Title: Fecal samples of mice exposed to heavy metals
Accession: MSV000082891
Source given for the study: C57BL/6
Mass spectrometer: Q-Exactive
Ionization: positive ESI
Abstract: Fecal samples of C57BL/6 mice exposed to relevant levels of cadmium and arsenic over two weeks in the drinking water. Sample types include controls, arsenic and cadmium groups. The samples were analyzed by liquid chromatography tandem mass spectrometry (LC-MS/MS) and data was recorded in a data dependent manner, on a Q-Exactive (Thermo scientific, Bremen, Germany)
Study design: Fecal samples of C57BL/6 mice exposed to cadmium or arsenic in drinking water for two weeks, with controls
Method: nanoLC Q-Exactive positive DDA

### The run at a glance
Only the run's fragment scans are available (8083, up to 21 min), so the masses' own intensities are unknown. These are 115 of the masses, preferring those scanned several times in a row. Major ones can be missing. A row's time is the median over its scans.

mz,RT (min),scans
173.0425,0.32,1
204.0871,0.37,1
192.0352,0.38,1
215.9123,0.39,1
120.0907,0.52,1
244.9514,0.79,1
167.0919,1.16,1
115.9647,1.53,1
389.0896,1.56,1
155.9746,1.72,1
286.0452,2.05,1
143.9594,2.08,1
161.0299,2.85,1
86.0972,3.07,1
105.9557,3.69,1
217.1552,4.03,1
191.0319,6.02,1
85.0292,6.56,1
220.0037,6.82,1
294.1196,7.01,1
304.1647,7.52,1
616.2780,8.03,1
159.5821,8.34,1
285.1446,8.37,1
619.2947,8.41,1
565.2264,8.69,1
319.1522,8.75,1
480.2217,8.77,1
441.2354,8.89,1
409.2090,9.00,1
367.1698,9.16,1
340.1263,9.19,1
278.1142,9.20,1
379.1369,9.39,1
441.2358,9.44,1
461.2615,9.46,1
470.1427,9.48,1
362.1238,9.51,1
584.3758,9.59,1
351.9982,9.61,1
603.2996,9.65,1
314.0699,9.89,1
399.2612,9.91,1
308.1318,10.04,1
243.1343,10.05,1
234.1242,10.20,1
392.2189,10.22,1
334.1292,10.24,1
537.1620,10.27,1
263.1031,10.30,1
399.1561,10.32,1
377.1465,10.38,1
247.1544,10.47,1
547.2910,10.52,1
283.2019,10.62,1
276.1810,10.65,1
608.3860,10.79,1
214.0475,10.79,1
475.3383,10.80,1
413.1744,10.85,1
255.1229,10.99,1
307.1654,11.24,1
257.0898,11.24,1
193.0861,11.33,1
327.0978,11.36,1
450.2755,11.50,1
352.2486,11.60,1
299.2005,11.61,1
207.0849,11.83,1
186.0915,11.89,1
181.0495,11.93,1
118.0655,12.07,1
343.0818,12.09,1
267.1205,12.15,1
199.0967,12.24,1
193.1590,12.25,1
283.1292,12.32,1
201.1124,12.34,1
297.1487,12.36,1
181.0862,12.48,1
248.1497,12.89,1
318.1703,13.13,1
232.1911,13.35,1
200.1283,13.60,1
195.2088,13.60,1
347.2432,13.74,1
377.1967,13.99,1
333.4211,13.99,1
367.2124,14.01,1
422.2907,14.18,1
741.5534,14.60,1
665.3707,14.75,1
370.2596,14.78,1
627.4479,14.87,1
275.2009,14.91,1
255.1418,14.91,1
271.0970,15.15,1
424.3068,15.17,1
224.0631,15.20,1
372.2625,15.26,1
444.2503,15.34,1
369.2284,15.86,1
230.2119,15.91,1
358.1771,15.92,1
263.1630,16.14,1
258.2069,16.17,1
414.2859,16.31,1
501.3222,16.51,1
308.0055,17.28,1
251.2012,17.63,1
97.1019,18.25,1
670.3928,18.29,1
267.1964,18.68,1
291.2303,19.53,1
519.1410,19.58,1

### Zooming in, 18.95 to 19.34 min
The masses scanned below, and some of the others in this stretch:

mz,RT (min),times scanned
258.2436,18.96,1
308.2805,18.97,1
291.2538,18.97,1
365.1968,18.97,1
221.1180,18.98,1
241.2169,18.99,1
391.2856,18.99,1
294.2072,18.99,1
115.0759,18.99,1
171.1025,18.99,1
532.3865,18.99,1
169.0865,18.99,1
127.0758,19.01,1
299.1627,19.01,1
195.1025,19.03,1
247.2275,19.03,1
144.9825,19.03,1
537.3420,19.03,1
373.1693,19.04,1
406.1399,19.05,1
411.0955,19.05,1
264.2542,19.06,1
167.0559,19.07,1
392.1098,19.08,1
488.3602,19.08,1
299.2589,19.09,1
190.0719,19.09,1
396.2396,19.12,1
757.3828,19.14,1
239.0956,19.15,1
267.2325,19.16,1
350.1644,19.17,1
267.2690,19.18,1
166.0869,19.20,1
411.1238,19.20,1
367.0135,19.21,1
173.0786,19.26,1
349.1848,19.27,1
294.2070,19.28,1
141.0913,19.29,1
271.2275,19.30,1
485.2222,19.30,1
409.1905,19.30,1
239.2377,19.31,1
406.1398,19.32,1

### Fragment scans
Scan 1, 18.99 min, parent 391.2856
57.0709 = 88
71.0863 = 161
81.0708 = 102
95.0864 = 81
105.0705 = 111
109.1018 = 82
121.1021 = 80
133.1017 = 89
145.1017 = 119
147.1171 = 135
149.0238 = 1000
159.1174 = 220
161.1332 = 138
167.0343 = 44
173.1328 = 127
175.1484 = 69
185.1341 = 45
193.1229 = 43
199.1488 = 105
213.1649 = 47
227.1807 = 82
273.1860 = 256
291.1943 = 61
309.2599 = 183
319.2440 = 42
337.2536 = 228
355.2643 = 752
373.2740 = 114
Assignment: The ion is C24H39O4+. Class: Steroids and steroid derivatives.
Assigned peaks:
  373.2740 C24H37O3+
  355.2643 C24H35O2+
  337.2536 C24H33O+
  319.2440 C24H31+
  309.2599 C23H33+
  273.1860 C18H25O2+
  227.1807 C17H23+
  213.1649 C16H21+
  199.1488 C15H19+
  193.1229 C12H17O2+
  185.1341 C14H17+
  175.1484 C13H19+
  173.1328 C13H17+
  167.0343 C8H7O4+
  161.1332 C12H17+
  159.1174 C12H15+
  149.0238 C8H5O3+
  147.1171 C11H15+
  145.1017 C11H13+
  133.1017 C10H13+
  121.1021 C9H13+
  109.1018 C8H13+
  105.0705 C8H9+
  95.0864 C7H11+
  81.0708 C6H9+
  71.0863 C5H11+
  57.0709 C4H9+

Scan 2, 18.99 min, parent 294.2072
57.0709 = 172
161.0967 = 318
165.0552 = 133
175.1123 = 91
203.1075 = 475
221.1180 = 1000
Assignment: The ion is C17H28NO3+. Class: Benzene and substituted derivatives.
Assigned peaks:
  221.1180 C13H17O3+
  175.1123 C12H15O+
  165.0552 C9H9O3+
  161.0967 C11H13O+
  57.0709 C4H9+

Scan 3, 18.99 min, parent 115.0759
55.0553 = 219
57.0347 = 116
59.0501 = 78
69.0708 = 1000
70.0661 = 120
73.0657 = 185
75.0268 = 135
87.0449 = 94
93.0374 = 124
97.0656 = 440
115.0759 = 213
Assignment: Precursor loses H2O to 97.0656, C2H2O to 73.0657, CH2O2 to 69.0708, C2H4O2 to 55.0553. Fragments with one fitting formula: 97.0656 C6H9O+, 87.0449 C4H7O2+, 73.0657 C4H9O+, 70.0661 C4H8N+, 69.0708 C5H9+, 59.0501 C3H7O+, 55.0553 C4H7+. Formula: undetermined. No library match.

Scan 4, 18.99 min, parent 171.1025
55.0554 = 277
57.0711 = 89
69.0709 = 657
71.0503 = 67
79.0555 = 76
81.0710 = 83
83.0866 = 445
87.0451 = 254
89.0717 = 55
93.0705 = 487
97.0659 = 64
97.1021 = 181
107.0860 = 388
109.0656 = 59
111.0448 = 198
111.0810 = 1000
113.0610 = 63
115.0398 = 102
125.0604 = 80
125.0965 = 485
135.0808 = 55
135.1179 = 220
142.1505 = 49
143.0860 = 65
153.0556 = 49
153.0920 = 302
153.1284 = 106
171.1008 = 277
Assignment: Ion C9H15O3+, likely [M+H]+ of C9H14O3; structure open.
Possible structures for C9H14O3 [M+H]+ (probability):
  18% 4-hydroxybut-2-enyl 2-methylbut-2-enoate, CC=C(C)C(=O)OCC=CCO
  4% [(Z)-hex-2-enyl] 2-oxopropanoate, CCCC=CCOC(=O)C(C)=O
  78% none of these
Assigned peaks:
  171.1008 C9H15O3+ precursor
  153.0920 C9H13O2+
  135.0808 C9H11O+
  125.0965 C8H13O+
  125.0604 C7H9O2+
  115.0398 C5H7O3+
  113.0610 C6H9O2+
  111.0810 C7H11O+
  111.0448 C6H7O2+
  109.0656 C7H9O+
  107.0860 C8H11+
  97.1021 C7H13+
  97.0659 C6H9O+
  93.0705 C7H9+
  87.0451 C4H7O2+
  83.0866 C6H11+
  81.0710 C6H9+
  79.0555 C6H7+
  71.0503 C4H7O+
  69.0709 C5H9+
  57.0711 C4H9+
  55.0554 C4H7+

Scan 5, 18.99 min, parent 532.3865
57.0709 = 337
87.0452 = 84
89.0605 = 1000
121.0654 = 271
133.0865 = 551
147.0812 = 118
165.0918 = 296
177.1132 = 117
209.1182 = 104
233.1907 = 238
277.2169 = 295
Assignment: Tentatively CC(C)(C)CC(C)(C)c1ccc(OCCOCCOCCOCCOCCOCCOCCO)cc1 or a related isomer (C28H50O8, [M+NH4]+). Class: Benzene and substituted derivatives.
Possible structures for C28H50O8 [M+NH4]+ (probability):
  46% CC(C)(C)CC(C)(C)c1ccc(OCCOCCOCCOCCOCCOCCOCCO)cc1
  54% none of these
Assigned peaks:
  277.2169 C18H29O2+
  233.1907 C16H25O+
  209.1182 C12H17O3+
  165.0918 C10H13O2+
  147.0812 C10H11O+
  121.0654 C8H9O+
  87.0452 C4H7O2+
  57.0709 C4H9+

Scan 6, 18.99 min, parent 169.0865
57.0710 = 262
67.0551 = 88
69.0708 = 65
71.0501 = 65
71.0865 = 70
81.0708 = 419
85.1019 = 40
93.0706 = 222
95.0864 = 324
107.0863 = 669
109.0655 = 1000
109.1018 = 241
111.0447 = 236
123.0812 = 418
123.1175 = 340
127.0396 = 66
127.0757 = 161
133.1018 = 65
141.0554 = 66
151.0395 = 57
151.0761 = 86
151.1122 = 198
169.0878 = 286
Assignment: Ion C9H13O3+, likely [M+H]+ of C9H12O3; structure open.
Assigned peaks:
  169.0878 C9H13O3+ precursor
  151.0761 C9H11O2+
  141.0554 C7H9O3+
  127.0757 C7H11O2+
  127.0396 C6H7O3+
  123.0812 C8H11O+
  111.0447 C6H7O2+
  109.0655 C7H9O+
  107.0863 C8H11+
  95.0864 C7H11+
  93.0706 C7H9+
  85.1019 C6H13+
  81.0708 C6H9+
  71.0865 C5H11+
  71.0501 C4H7O+
  69.0708 C5H9+
  67.0551 C5H7+
  57.0710 C4H9+

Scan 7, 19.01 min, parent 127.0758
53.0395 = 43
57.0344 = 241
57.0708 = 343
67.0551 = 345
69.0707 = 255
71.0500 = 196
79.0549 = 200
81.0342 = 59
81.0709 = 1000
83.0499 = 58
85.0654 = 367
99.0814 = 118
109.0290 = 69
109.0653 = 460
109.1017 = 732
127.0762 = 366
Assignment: The ion is C7H11O2+.
Assigned peaks:
  127.0762 C7H11O2+ precursor
  109.0653 C7H9O+
  99.0814 C6H11O+
  85.0654 C5H9O+
  83.0499 C5H7O+
  81.0709 C6H9+
  81.0342 C5H5O+
  79.0549 C6H7+
  71.0500 C4H7O+
  69.0707 C5H9+
  67.0551 C5H7+
  57.0708 C4H9+
  57.0344 C3H5O+
  53.0395 C4H5+

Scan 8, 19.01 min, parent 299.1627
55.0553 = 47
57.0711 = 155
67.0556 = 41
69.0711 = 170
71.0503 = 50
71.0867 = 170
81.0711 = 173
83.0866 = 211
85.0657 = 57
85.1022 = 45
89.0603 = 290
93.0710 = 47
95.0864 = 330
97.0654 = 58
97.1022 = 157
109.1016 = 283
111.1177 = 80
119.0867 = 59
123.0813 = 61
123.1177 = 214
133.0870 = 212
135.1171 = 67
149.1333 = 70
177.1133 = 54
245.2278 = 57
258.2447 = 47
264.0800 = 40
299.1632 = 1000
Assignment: Ion C17H24NaO3+, likely [M+Na]+ of C17H24O3; structure open.
Assigned peaks:
  299.1632 C17H24NaO3+ precursor
  149.1333 C11H17+
  135.1171 C10H15+
  123.1177 C9H15+
  123.0813 C8H11O+
  119.0867 C9H11+
  111.1177 C8H15+
  109.1016 C8H13+
  97.1022 C7H13+
  97.0654 C6H9O+
  95.0864 C7H11+
  93.0710 C7H9+
  85.1022 C6H13+
  85.0657 C5H9O+
  83.0866 C6H11+
  81.0711 C6H9+
  71.0867 C5H11+
  71.0503 C4H7O+
  69.0711 C5H9+
  67.0556 C5H7+
  57.0711 C4H9+
  55.0553 C4H7+

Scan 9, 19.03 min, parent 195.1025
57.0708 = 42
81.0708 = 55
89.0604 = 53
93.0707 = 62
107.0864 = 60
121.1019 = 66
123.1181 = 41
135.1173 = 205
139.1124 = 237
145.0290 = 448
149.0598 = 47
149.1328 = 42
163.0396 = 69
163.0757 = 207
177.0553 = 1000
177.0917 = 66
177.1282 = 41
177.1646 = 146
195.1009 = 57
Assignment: Reads as calcium adduct ion (CaC5H19N2O3+).

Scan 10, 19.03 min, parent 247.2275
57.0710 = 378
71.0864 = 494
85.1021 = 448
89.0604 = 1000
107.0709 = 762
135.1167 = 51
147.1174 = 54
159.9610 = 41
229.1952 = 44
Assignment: Tentatively 2-(2-decoxyethoxy)ethanol, CCCCCCCCCCOCCOCCO or a related isomer (C14H30O3, [M+H]+). Class: Organooxygen compounds.
Assigned peaks:
  135.1167 C10H15+
  107.0709 C4H11O3+
  85.1021 C6H13+
  71.0864 C5H11+
  57.0710 C4H9+

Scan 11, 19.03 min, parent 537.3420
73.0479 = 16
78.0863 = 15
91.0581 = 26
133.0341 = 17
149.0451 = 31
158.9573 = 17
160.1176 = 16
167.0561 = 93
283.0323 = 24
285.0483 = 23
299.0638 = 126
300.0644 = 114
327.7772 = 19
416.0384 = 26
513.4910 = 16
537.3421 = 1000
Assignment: Elutes with scan 5, and the two masses fit one molecule, C28H50O8, as [M+NH4]+ there and [M+Na]+ here. So this ion is probably C28H50NaO8+.

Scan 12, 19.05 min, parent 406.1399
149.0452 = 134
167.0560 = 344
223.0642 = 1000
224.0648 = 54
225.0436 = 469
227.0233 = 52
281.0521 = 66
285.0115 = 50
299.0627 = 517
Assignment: Likely siloxane background ion.

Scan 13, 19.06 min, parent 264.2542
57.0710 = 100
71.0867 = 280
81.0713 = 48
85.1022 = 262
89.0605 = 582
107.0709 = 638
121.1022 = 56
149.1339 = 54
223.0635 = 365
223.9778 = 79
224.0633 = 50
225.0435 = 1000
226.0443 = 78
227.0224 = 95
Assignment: Comes out with scan 10, and the two masses fit one molecule, C14H30O3, as [M+H]+ there and [M+NH4]+ here. The ion is then C14H34NO3+.
Possible structures for C14H30O3 [M+NH4]+ (probability):
  15% 2-(2-decoxyethoxy)ethanol, CCCCCCCCCCOCCOCCO
  5% 2-(2-decan-2-yloxyethoxy)ethanol, CCCCCCCCC(C)OCCOCCO
  4% 2-[2-(7-methylnonoxy)ethoxy]ethanol, CCC(C)CCCCCCOCCOCCO
  76% none of these
Assigned peaks:
  121.1022 C9H13+
  107.0709 C4H11O3+
  85.1022 C6H13+
  81.0713 C6H9+
  71.0867 C5H11+
  57.0710 C4H9+

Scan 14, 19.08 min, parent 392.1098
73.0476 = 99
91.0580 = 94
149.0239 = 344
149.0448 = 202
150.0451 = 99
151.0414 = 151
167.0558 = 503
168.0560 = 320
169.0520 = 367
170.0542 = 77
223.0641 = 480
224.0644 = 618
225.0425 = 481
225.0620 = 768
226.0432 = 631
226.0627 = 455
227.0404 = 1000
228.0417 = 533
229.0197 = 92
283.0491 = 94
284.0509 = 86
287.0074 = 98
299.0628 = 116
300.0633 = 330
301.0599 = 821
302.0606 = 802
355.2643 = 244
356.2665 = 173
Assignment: Fragments with one fitting formula: 168.0560 C10H6N3+. Formula: undetermined. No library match.

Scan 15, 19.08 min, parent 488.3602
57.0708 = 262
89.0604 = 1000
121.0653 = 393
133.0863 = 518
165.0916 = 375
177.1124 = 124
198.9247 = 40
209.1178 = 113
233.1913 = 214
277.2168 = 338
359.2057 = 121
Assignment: Tentatively CC(C)(C)CC(C)(C)c1ccc(OCCOCCOCCOCCOCCOCCO)cc1 or a related isomer (C26H46O7, [M+NH4]+). Class: Benzene and substituted derivatives.
Possible structures for C26H46O7 [M+NH4]+ (probability):
  45% CC(C)(C)CC(C)(C)c1ccc(OCCOCCOCCOCCOCCOCCO)cc1
  55% none of these
Assigned peaks:
  233.1913 C16H25O+
  209.1178 C12H17O3+
  165.0916 C10H13O2+
  121.0653 C8H9O+
  57.0708 C4H9+

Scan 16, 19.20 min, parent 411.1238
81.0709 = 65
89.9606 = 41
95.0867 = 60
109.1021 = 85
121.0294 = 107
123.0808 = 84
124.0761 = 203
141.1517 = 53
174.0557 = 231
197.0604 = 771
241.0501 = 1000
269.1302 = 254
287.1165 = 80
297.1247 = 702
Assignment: Fragments with one fitting formula: 124.0761 C7H10NO+, 109.1021 C8H13+, 95.0867 C7H11+, 81.0709 C6H9+. Tentative formulas, best first: C18H23N2O7S+, score 0.28. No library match.

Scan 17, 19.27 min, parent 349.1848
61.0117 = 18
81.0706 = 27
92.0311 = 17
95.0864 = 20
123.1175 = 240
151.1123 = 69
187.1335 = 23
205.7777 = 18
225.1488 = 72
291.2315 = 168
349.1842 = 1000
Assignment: Tentatively heptaethylene glycol, OCCOCCOCCOCCOCCOCCOCCO (C14H30O8, [M+Na]+). Another ion of the same compound would help confirm this.
Assigned peaks:
  349.1842 C14H30NaO8+ precursor
  225.1488 C13H21O3+
  187.1335 C10H19O3+
  151.1123 C10H15O+
  123.1175 C9H15+
  95.0864 C7H11+
  81.0706 C6H9+

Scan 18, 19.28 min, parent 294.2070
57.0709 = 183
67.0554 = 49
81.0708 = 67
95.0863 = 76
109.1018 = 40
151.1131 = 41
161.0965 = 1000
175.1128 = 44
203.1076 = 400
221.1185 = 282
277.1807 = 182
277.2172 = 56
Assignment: The ion is C17H28NO3+.
Assigned peaks:
  277.1807 C17H25O3+
  221.1185 C13H17O3+
  175.1128 C12H15O+
  161.0965 C11H13O+
  151.1131 C10H15O+
  109.1018 C8H13+
  95.0863 C7H11+
  81.0708 C6H9+
  67.0554 C5H7+
  57.0709 C4H9+

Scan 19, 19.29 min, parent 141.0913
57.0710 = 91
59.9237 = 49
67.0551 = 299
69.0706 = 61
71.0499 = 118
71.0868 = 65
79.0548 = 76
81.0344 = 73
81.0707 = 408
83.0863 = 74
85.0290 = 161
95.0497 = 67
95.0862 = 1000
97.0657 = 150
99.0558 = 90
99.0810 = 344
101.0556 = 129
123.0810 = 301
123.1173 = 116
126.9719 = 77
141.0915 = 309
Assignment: Ion C8H13O2+, likely [M+H]+ of C8H12O2; structure open.
Assigned peaks:
  141.0915 C8H13O2+ precursor
  123.0810 C8H11O+
  99.0810 C6H11O+
  97.0657 C6H9O+
  95.0862 C7H11+
  95.0497 C6H7O+
  85.0290 C4H5O2+
  83.0863 C6H11+
  81.0707 C6H9+
  81.0344 C5H5O+
  79.0548 C6H7+
  71.0868 C5H11+
  71.0499 C4H7O+
  69.0706 C5H9+
  67.0551 C5H7+
  57.0710 C4H9+

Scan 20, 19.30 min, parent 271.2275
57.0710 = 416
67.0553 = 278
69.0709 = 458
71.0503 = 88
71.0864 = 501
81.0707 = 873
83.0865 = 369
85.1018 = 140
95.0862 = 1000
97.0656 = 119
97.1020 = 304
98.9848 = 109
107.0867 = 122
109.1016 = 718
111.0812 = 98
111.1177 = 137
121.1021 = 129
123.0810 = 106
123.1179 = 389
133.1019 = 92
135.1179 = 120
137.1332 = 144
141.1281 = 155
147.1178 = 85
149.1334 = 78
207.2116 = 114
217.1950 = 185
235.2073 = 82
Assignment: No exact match. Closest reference: 8-hydroxy-8-(3-octyloxiran-2-yl)octanoic acid, CCCCCCCCC1OC1C(O)CCCCCCC(=O)O ([M+H]+ 315.2530), shifted by -44.0262 (-C2H4O). So [M+H]+ of C16H30O3. The link is tentative.
Assigned peaks:
  235.2073 C16H27O+
  141.1281 C9H17O+
  137.1332 C10H17+
  135.1179 C10H15+
  133.1019 C10H13+
  123.1179 C9H15+
  121.1021 C9H13+
  111.1177 C8H15+
  109.1016 C8H13+
  107.0867 C8H11+
  97.1020 C7H13+
  95.0862 C7H11+
  83.0865 C6H11+
  81.0707 C6H9+
  71.0864 C5H11+
  69.0709 C5H9+
  67.0553 C5H7+
  57.0710 C4H9+

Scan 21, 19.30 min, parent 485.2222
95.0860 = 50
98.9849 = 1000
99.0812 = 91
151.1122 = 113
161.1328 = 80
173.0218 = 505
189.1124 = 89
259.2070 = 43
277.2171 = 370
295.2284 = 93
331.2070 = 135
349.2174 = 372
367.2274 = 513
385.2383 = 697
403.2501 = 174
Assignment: Tentative composition C24H37O8S+. A better scan would help confirm this.

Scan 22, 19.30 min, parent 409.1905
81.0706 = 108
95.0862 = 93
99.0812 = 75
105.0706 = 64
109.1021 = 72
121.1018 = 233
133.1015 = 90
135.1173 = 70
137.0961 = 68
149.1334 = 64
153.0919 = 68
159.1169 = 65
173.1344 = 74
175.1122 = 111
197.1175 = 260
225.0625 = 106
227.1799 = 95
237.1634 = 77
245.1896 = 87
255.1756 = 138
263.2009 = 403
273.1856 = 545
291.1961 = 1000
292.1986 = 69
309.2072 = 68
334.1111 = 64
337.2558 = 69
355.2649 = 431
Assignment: Fragments with one fitting formula: 159.1169 C12H15+, 149.1334 C11H17+, 135.1173 C10H15+, 133.1015 C10H13+, 121.1018 C9H13+, 109.1021 C8H13+, 105.0706 C8H9+, 99.0812 C6H11O+, 95.0862 C7H11+, 81.0706 C6H9+. Formula: undetermined. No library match.

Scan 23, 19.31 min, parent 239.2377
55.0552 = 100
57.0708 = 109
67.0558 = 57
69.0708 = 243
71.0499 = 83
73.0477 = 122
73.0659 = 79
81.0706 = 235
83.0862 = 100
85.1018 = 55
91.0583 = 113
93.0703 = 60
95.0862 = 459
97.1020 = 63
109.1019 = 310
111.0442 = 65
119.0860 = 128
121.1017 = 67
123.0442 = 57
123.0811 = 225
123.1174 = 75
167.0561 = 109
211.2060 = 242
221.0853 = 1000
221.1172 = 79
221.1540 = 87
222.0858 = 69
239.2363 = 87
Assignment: Ion C16H31O+, likely [M+H]+ of C16H30O; structure open.
Assigned peaks:
  239.2363 C16H31O+ precursor
  211.2060 C14H27O+
  123.1174 C9H15+
  121.1017 C9H13+
  109.1019 C8H13+
  97.1020 C7H13+
  95.0862 C7H11+
  93.0703 C7H9+
  85.1018 C6H13+
  83.0862 C6H11+
  81.0706 C6H9+
  73.0659 C4H9O+
  71.0499 C4H7O+
  69.0708 C5H9+
  57.0708 C4H9+
  55.0552 C4H7+

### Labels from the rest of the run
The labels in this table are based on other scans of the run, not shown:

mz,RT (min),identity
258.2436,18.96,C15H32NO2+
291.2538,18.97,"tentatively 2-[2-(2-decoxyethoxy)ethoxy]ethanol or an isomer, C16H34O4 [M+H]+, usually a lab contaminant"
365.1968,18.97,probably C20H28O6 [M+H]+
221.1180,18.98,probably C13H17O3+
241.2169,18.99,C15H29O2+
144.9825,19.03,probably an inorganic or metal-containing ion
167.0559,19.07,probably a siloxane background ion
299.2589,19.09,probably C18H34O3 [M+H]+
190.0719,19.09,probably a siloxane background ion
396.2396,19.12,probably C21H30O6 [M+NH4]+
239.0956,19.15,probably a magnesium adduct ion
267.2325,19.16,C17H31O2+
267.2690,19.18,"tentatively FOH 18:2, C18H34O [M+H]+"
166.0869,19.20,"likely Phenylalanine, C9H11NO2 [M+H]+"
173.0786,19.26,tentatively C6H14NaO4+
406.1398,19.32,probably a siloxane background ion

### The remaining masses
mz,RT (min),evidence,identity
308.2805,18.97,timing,"probably [M+NH4]+ of the molecule that gives 291.2538 (tentatively 2-[2-(2-decoxyethoxy)ethoxy]ethanol or an isomer), usually a lab contaminant"
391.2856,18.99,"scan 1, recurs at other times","C24H39O4+ (perhaps background, or a peak's tail)"
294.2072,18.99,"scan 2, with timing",probably [M+NH4]+ of the molecule that gives 299.1627 (C17H24O3)
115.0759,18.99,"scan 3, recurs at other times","not assigned (perhaps background, or a peak's tail)"
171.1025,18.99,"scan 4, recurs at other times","probably C9H14O3 [M+H]+ (perhaps background, or a peak's tail)"
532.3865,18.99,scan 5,"tentatively CC(C)(C)CC(C)(C)c1ccc(OCCOCCOCCOCCOCCOCCOCCO)cc1 or an isomer, C28H50O8 [M+NH4]+, usually a lab contaminant"
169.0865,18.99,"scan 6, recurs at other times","probably C9H12O3 [M+H]+ (perhaps background, or a peak's tail)"
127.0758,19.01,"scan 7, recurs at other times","C7H11O2+ (perhaps background, or a peak's tail)"
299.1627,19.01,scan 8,probably C17H24O3 [M+Na]+
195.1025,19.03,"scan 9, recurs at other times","probably a calcium adduct ion (perhaps background, or a peak's tail)"
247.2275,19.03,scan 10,"tentatively 2-(2-decoxyethoxy)ethanol or an isomer, C14H30O3 [M+H]+, usually a lab contaminant"
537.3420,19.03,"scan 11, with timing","probably [M+Na]+ of the molecule that gives 532.3865 (C28H50O8), usually a lab contaminant"
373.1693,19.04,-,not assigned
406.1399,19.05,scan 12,probably a siloxane background ion
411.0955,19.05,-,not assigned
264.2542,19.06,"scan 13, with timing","probably [M+NH4]+ of the molecule that gives 247.2275 (tentatively 2-(2-decoxyethoxy)ethanol or an isomer), usually a lab contaminant"
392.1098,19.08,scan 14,not assigned
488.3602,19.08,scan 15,"tentatively CC(C)(C)CC(C)(C)c1ccc(OCCOCCOCCOCCOCCOCCO)cc1 or an isomer, C26H46O7 [M+NH4]+, usually a lab contaminant"
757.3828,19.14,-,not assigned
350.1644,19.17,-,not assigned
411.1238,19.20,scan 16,not assigned
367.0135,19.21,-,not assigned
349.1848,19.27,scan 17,"tentatively heptaethylene glycol, C14H30O8 [M+Na]+, usually a lab contaminant"
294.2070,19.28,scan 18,C17H28NO3+
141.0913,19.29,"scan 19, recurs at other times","probably C8H12O2 [M+H]+ (perhaps background, or a peak's tail)"
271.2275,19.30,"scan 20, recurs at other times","probably C16H30O3 [M+H]+ (perhaps background, or a peak's tail)"
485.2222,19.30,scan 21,tentatively C24H37O8S+
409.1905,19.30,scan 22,not assigned
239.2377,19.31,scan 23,probably C16H30O [M+H]+

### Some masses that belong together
- At 18.97 min, 2 masses probably come from one molecule, tentatively 2-[2-(2-decoxyethoxy)ethoxy]ethanol or an isomer (C16H34O4), usually a lab contaminant: 291.2538 [M+H]+ and 308.2805 [M+NH4]+.
- At 18.99 min, 2 masses probably come from one molecule, tentatively CC(C)(C)CC(C)(C)c1ccc(OCCOCCOCCOCCOCCOCCOCCO)cc1 or an isomer (C28H50O8), usually a lab contaminant: 532.3865 [M+NH4]+ and 537.3420 [M+Na]+.
- At 19.01 min, 2 masses probably come from one molecule, C17H24O3: 299.1627 [M+Na]+ and 294.2072 [M+NH4]+.
- At 19.03 min, 2 masses probably come from one molecule, tentatively 2-(2-decoxyethoxy)ethanol or an isomer (C14H30O3), usually a lab contaminant: 247.2275 [M+H]+ and 264.2542 [M+NH4]+.